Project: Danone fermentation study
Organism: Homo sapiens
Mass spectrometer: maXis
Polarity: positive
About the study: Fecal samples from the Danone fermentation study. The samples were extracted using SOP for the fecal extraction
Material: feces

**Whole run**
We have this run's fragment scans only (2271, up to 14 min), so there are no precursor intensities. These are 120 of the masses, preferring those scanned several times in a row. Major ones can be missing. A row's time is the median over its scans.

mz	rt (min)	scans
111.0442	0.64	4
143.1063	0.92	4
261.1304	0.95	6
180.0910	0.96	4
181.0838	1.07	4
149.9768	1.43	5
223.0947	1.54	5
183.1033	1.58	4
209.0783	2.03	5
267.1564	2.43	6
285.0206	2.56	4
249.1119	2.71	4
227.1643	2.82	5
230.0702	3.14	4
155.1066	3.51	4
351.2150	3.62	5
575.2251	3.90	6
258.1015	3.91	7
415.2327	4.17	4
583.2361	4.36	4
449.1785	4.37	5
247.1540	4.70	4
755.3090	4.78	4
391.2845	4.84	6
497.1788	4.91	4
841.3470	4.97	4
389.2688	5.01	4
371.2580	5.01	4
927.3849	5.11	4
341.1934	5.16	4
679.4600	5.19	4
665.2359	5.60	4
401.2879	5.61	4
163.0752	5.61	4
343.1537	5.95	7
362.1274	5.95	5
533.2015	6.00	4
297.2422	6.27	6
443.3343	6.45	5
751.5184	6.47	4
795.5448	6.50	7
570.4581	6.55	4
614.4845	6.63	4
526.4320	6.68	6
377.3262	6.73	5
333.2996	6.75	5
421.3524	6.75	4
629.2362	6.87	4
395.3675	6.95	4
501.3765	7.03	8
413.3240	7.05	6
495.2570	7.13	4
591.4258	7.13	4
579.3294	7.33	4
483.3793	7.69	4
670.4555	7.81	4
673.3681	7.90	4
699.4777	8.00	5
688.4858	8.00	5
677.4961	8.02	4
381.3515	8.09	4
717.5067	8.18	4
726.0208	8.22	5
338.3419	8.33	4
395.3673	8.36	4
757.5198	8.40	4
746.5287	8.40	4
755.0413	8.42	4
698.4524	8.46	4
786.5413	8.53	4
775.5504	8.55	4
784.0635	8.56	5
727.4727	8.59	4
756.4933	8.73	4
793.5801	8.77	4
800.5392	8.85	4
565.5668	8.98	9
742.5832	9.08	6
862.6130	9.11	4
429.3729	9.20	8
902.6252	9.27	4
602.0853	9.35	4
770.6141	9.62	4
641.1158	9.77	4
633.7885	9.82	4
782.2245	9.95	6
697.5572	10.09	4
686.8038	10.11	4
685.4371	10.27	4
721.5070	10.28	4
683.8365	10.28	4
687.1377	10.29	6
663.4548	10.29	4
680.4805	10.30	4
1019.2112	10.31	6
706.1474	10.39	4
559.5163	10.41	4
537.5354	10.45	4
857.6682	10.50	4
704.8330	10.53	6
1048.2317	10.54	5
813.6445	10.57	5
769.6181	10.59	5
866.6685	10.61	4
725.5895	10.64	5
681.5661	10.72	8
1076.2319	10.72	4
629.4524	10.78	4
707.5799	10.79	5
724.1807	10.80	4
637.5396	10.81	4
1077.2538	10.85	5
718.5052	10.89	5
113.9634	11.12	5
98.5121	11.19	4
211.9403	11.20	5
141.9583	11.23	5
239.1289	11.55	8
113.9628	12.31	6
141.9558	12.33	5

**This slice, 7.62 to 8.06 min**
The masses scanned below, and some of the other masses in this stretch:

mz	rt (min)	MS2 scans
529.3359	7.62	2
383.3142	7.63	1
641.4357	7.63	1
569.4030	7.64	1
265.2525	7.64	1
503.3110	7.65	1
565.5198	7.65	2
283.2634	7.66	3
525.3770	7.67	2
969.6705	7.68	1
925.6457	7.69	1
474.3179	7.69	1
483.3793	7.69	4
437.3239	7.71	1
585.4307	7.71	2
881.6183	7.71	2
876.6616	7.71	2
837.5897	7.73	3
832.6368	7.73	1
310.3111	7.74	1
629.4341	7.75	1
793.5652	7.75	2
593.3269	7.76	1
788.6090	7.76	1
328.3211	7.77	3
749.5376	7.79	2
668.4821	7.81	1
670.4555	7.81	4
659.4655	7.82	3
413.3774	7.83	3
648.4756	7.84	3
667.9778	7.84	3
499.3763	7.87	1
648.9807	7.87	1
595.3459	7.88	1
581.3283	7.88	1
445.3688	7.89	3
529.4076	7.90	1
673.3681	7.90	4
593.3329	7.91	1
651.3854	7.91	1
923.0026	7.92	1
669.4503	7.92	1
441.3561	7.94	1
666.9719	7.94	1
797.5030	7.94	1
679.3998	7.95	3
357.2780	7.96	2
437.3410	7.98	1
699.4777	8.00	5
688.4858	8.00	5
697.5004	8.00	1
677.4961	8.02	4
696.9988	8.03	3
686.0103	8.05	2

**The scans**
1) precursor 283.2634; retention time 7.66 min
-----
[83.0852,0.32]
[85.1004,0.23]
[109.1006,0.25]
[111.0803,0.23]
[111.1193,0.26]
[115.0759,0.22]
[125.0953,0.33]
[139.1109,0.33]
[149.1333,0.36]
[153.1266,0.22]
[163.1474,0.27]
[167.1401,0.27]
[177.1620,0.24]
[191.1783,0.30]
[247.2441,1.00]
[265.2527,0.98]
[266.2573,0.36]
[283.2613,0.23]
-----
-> The ion is C18H35O2+. Estimated probability 1.00.
Peak formulas, by exact mass: 83.0852: C6H11+ | 85.1004: C6H13+ | 109.1006: C8H13+ | 111.0803: C7H11O+ | 115.0759: C6H11O2+ | 125.0953: C8H13O+ | 139.1109: C9H15O+ | 149.1333: C11H17+ | 153.1266: C10H17O+ | 265.2527: C18H33O+ (loss of H2O) | 283.2613: C18H35O2+ (precursor)

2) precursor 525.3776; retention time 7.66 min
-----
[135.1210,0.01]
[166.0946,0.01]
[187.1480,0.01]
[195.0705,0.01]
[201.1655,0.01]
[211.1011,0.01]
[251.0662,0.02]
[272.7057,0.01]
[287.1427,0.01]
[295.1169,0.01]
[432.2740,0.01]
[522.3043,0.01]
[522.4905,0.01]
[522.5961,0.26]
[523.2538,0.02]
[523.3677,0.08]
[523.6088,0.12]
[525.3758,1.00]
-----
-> Best ion formula, uncertain: C28H54NaO7+. This scan alone may not settle the call.

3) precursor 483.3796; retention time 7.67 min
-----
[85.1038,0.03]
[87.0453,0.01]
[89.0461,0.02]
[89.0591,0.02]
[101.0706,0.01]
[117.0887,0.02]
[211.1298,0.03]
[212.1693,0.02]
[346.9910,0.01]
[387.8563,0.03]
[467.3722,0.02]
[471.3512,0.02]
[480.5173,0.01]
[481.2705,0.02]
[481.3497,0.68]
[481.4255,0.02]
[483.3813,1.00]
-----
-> Best ion formula, uncertain: C30H52NaO3+. This scan alone may not settle the call.

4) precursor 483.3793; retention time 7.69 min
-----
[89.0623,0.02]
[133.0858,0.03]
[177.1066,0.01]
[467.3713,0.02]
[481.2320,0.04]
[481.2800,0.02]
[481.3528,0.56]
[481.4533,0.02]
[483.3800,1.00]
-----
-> Best ion formula, uncertain: C30H52NaO3+. This scan alone may not settle the call.

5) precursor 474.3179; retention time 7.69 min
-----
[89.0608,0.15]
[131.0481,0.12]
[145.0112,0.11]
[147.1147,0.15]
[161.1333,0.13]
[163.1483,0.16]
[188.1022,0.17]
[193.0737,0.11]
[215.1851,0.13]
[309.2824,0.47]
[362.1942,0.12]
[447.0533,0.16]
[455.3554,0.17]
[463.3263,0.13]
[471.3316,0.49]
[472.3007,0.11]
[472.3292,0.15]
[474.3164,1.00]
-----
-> Fragments with one fitting formula: 163.1483 C12H19+.

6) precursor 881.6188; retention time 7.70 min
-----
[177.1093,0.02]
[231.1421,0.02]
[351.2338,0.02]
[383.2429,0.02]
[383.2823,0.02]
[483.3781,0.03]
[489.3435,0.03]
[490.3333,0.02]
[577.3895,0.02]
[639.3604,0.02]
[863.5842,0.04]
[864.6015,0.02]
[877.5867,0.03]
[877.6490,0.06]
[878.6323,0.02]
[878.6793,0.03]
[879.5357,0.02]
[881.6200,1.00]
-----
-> Unknown.

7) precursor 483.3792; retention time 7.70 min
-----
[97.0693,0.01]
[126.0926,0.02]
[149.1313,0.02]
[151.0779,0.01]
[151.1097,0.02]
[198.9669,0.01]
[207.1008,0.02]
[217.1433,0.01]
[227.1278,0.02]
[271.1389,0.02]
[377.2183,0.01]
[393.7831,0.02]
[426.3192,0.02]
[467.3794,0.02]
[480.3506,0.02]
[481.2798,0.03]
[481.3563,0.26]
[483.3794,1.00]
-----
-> Best ion formula, uncertain: C30H52NaO3+. This scan alone may not settle the call.

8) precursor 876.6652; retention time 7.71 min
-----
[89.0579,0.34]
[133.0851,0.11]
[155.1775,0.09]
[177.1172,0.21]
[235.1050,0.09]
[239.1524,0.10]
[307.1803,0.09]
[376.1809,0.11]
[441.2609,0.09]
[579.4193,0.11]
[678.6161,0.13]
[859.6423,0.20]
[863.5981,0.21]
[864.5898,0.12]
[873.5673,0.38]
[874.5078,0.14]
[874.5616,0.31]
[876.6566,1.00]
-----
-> Not annotated.

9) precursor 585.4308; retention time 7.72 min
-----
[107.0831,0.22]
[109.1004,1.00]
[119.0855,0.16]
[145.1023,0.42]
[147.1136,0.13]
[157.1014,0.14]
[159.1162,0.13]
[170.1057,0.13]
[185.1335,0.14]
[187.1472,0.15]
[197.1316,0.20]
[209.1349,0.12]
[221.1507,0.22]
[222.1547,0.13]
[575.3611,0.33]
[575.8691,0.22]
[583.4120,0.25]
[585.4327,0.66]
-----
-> Best ion formula, uncertain: C40H57O3+.

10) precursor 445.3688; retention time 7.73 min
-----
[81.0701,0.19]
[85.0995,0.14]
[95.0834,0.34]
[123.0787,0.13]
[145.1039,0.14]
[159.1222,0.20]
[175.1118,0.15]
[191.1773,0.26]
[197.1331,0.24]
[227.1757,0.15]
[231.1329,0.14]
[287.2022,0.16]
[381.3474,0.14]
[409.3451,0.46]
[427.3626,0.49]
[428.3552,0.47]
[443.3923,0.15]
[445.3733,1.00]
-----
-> Fragments with one fitting formula: 81.0701 C6H9+.

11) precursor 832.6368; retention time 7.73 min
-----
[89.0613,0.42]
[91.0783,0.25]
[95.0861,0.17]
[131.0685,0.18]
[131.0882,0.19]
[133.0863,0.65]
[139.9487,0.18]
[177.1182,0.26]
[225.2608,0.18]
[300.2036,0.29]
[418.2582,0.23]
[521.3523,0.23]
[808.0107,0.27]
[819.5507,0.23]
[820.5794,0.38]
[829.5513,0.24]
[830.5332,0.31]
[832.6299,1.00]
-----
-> Fragments with one fitting formula: 133.0863 C6H13O3+, 95.0861 C7H11+.

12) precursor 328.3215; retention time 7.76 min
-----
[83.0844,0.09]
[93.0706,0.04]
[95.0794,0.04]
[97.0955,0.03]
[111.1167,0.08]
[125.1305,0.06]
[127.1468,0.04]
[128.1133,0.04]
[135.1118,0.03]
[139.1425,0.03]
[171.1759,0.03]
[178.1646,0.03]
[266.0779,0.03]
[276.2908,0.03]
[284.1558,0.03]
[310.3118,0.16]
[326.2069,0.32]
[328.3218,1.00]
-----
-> The ion is C20H42NO2+.

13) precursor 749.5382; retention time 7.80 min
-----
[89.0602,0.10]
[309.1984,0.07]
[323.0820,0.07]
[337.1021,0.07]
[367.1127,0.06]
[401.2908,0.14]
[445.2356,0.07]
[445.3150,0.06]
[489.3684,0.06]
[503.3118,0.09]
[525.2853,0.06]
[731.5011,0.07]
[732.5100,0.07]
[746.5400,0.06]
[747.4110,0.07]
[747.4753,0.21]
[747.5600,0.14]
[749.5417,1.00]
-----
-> Precursor loses NH3 to 732.5100. Fragments with one fitting formula: 89.0602 C4H9O2+.

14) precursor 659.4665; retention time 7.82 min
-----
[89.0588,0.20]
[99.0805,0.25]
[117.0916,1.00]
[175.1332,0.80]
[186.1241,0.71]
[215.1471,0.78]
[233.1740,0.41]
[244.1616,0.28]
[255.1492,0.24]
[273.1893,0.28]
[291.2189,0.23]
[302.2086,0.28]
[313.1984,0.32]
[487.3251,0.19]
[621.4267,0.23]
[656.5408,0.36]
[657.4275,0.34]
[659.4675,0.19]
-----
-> Fragments with one fitting formula: 117.0916 C6H13O2+, 99.0805 C6H11O+, 89.0588 C4H9O2+.

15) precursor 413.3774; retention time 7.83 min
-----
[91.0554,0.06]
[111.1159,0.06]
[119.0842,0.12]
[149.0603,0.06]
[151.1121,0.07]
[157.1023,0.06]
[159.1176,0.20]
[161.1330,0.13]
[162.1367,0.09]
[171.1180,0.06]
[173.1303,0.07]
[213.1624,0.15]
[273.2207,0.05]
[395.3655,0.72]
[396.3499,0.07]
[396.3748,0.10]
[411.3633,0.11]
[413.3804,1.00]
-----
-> Precursor loses H2O to 395.3655. Tentative formulas, best first: C29H49O+ 0.93. If C29H49O+: assigned ions: 395.3655 C29H47+, 273.2207 C19H29O+, 213.1624 C16H21+, 161.1330 C12H17+, 151.1121 C10H15O+, 111.1159 C8H15+.

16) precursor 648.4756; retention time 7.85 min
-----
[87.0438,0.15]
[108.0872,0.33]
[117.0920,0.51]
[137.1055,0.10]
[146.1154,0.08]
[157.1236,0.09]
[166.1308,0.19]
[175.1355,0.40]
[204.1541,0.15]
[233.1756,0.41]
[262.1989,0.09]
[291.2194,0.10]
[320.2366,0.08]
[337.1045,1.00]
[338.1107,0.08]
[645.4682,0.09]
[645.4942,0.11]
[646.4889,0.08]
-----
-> Fragments with one fitting formula: 87.0438 C4H7O2+.

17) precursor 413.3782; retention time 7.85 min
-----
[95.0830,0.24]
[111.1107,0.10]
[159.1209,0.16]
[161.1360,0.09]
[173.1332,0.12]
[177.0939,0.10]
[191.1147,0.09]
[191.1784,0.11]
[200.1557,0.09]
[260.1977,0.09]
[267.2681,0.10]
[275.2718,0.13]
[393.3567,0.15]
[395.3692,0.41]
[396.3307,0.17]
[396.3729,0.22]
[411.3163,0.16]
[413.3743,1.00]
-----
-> Fragments with one fitting formula: 173.1332 C13H17+.

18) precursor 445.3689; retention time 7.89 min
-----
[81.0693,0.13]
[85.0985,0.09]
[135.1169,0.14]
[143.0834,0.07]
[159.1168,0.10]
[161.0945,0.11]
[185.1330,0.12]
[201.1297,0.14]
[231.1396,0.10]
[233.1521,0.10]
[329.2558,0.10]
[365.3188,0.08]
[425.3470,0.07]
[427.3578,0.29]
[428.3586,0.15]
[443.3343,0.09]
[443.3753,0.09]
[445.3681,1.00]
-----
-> Best ion formula, uncertain: C29H49O3+.

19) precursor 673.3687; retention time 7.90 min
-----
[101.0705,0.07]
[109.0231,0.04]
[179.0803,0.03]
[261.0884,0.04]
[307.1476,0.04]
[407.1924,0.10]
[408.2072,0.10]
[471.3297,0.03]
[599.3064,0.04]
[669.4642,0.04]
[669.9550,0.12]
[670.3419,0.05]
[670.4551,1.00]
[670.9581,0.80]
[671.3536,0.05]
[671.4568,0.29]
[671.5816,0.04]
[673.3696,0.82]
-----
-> Best ion formula, uncertain: C39H54NaO8+. Another ion of the same compound would help confirm this. Some main peaks are unassigned, so the spectrum may be mixed.

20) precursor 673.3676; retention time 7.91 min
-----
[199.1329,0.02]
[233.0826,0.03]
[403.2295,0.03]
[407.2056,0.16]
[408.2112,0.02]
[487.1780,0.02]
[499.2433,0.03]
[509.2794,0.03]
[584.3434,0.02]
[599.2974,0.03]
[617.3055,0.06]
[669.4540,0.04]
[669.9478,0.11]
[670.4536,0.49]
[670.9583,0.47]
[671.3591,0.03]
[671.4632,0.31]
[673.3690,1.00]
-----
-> Best ion formula, uncertain: C39H54NaO8+. Another ion of the same compound would help confirm this. Some main peaks are unassigned, so the spectrum may be mixed.

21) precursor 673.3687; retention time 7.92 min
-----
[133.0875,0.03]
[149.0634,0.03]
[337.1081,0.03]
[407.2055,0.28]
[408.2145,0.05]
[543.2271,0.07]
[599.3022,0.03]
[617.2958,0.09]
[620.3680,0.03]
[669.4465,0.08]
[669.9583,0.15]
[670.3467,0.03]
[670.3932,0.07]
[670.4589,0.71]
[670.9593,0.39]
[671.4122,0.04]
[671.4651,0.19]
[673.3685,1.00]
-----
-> Best ion formula, uncertain: C39H54NaO8+. Another ion of the same compound would help confirm this. Some main peaks are unassigned, so the spectrum may be mixed.

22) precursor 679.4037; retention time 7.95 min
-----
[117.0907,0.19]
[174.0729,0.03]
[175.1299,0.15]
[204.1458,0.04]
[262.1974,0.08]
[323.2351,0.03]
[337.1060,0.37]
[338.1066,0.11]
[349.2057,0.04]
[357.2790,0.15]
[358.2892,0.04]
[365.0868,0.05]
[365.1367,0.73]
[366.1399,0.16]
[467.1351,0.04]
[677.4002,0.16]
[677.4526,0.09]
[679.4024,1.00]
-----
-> Best ion formula, uncertain: C37H59O11+. This scan alone may not settle the call. Estimated probability 0.78.
Peak formulas, by exact mass: 117.0907: C6H13O2+ | 323.2351: C23H31O+ | 337.1060: C20H17O5+ | 357.2790: C24H37O2+ | 365.0868: C17H17O9+ | 365.1367: C22H21O5+ | 679.4024: C37H59O11+ (precursor)

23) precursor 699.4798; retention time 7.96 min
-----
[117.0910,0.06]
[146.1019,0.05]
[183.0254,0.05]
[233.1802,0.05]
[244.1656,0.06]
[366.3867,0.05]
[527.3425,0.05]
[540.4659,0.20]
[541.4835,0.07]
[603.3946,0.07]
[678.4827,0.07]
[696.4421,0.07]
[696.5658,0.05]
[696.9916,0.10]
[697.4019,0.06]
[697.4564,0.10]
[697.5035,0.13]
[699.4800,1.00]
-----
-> Best ion formula, uncertain: C40H68NaO8+. Another ion of the same compound would help confirm this.

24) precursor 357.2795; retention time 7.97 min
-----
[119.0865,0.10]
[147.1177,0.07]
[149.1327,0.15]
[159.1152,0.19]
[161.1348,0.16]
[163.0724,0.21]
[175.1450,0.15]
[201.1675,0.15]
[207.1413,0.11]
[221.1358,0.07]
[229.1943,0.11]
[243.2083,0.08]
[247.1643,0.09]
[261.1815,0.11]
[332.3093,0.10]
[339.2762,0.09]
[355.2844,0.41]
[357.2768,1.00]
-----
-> The ion is C24H37O2+. This scan alone may not settle the call.

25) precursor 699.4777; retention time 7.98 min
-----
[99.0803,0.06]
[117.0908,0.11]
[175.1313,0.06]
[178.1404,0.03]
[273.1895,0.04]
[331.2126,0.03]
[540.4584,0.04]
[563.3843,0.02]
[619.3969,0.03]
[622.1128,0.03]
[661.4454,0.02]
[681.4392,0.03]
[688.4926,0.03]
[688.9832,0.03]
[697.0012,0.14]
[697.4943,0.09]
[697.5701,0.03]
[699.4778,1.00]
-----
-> Best ion formula, uncertain: C40H68NaO8+. Another ion of the same compound would help confirm this.

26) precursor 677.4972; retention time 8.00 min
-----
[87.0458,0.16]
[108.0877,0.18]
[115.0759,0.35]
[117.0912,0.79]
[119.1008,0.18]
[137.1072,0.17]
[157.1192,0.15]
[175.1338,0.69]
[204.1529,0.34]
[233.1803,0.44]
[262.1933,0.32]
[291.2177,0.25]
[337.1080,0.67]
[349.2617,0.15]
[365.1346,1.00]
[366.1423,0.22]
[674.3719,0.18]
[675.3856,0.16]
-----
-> Best ion formula, uncertain: C40H69O8+. This scan alone may not settle the call.

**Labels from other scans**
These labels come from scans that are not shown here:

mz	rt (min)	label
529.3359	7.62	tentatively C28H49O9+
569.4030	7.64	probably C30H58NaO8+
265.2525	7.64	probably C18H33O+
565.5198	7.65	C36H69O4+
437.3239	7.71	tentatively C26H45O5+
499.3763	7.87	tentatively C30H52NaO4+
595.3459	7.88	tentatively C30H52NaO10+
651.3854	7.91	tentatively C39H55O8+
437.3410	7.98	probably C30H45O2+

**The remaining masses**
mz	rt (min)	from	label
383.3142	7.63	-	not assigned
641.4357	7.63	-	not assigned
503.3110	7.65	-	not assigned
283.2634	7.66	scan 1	C18H35O2+
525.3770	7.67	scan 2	tentatively C28H54NaO7+
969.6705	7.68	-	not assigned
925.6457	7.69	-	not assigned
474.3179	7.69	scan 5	not assigned
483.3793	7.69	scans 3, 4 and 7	tentatively C30H52NaO3+
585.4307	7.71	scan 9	tentatively C40H57O3+
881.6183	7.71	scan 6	not assigned
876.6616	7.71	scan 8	not assigned
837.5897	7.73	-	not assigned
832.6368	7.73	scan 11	not assigned
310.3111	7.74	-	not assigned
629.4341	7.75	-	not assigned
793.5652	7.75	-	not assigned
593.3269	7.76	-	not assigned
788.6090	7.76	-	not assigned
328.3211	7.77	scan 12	probably C20H42NO2+
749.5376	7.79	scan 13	not assigned
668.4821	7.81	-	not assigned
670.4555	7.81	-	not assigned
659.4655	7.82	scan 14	not assigned
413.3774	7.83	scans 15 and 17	not assigned
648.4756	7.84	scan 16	not assigned
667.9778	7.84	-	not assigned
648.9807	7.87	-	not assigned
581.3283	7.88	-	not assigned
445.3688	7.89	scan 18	tentatively C29H49O3+
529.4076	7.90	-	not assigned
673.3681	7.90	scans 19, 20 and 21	tentatively C39H54NaO8+ (the spectrum may be mixed)
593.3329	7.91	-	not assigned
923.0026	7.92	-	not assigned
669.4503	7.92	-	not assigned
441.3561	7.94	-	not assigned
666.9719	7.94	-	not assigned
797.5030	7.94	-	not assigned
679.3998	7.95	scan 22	tentatively C37H59O11+
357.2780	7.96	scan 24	probably C24H37O2+
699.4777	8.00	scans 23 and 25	tentatively C40H68NaO8+
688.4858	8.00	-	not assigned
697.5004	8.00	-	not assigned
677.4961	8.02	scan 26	tentatively C40H69O8+
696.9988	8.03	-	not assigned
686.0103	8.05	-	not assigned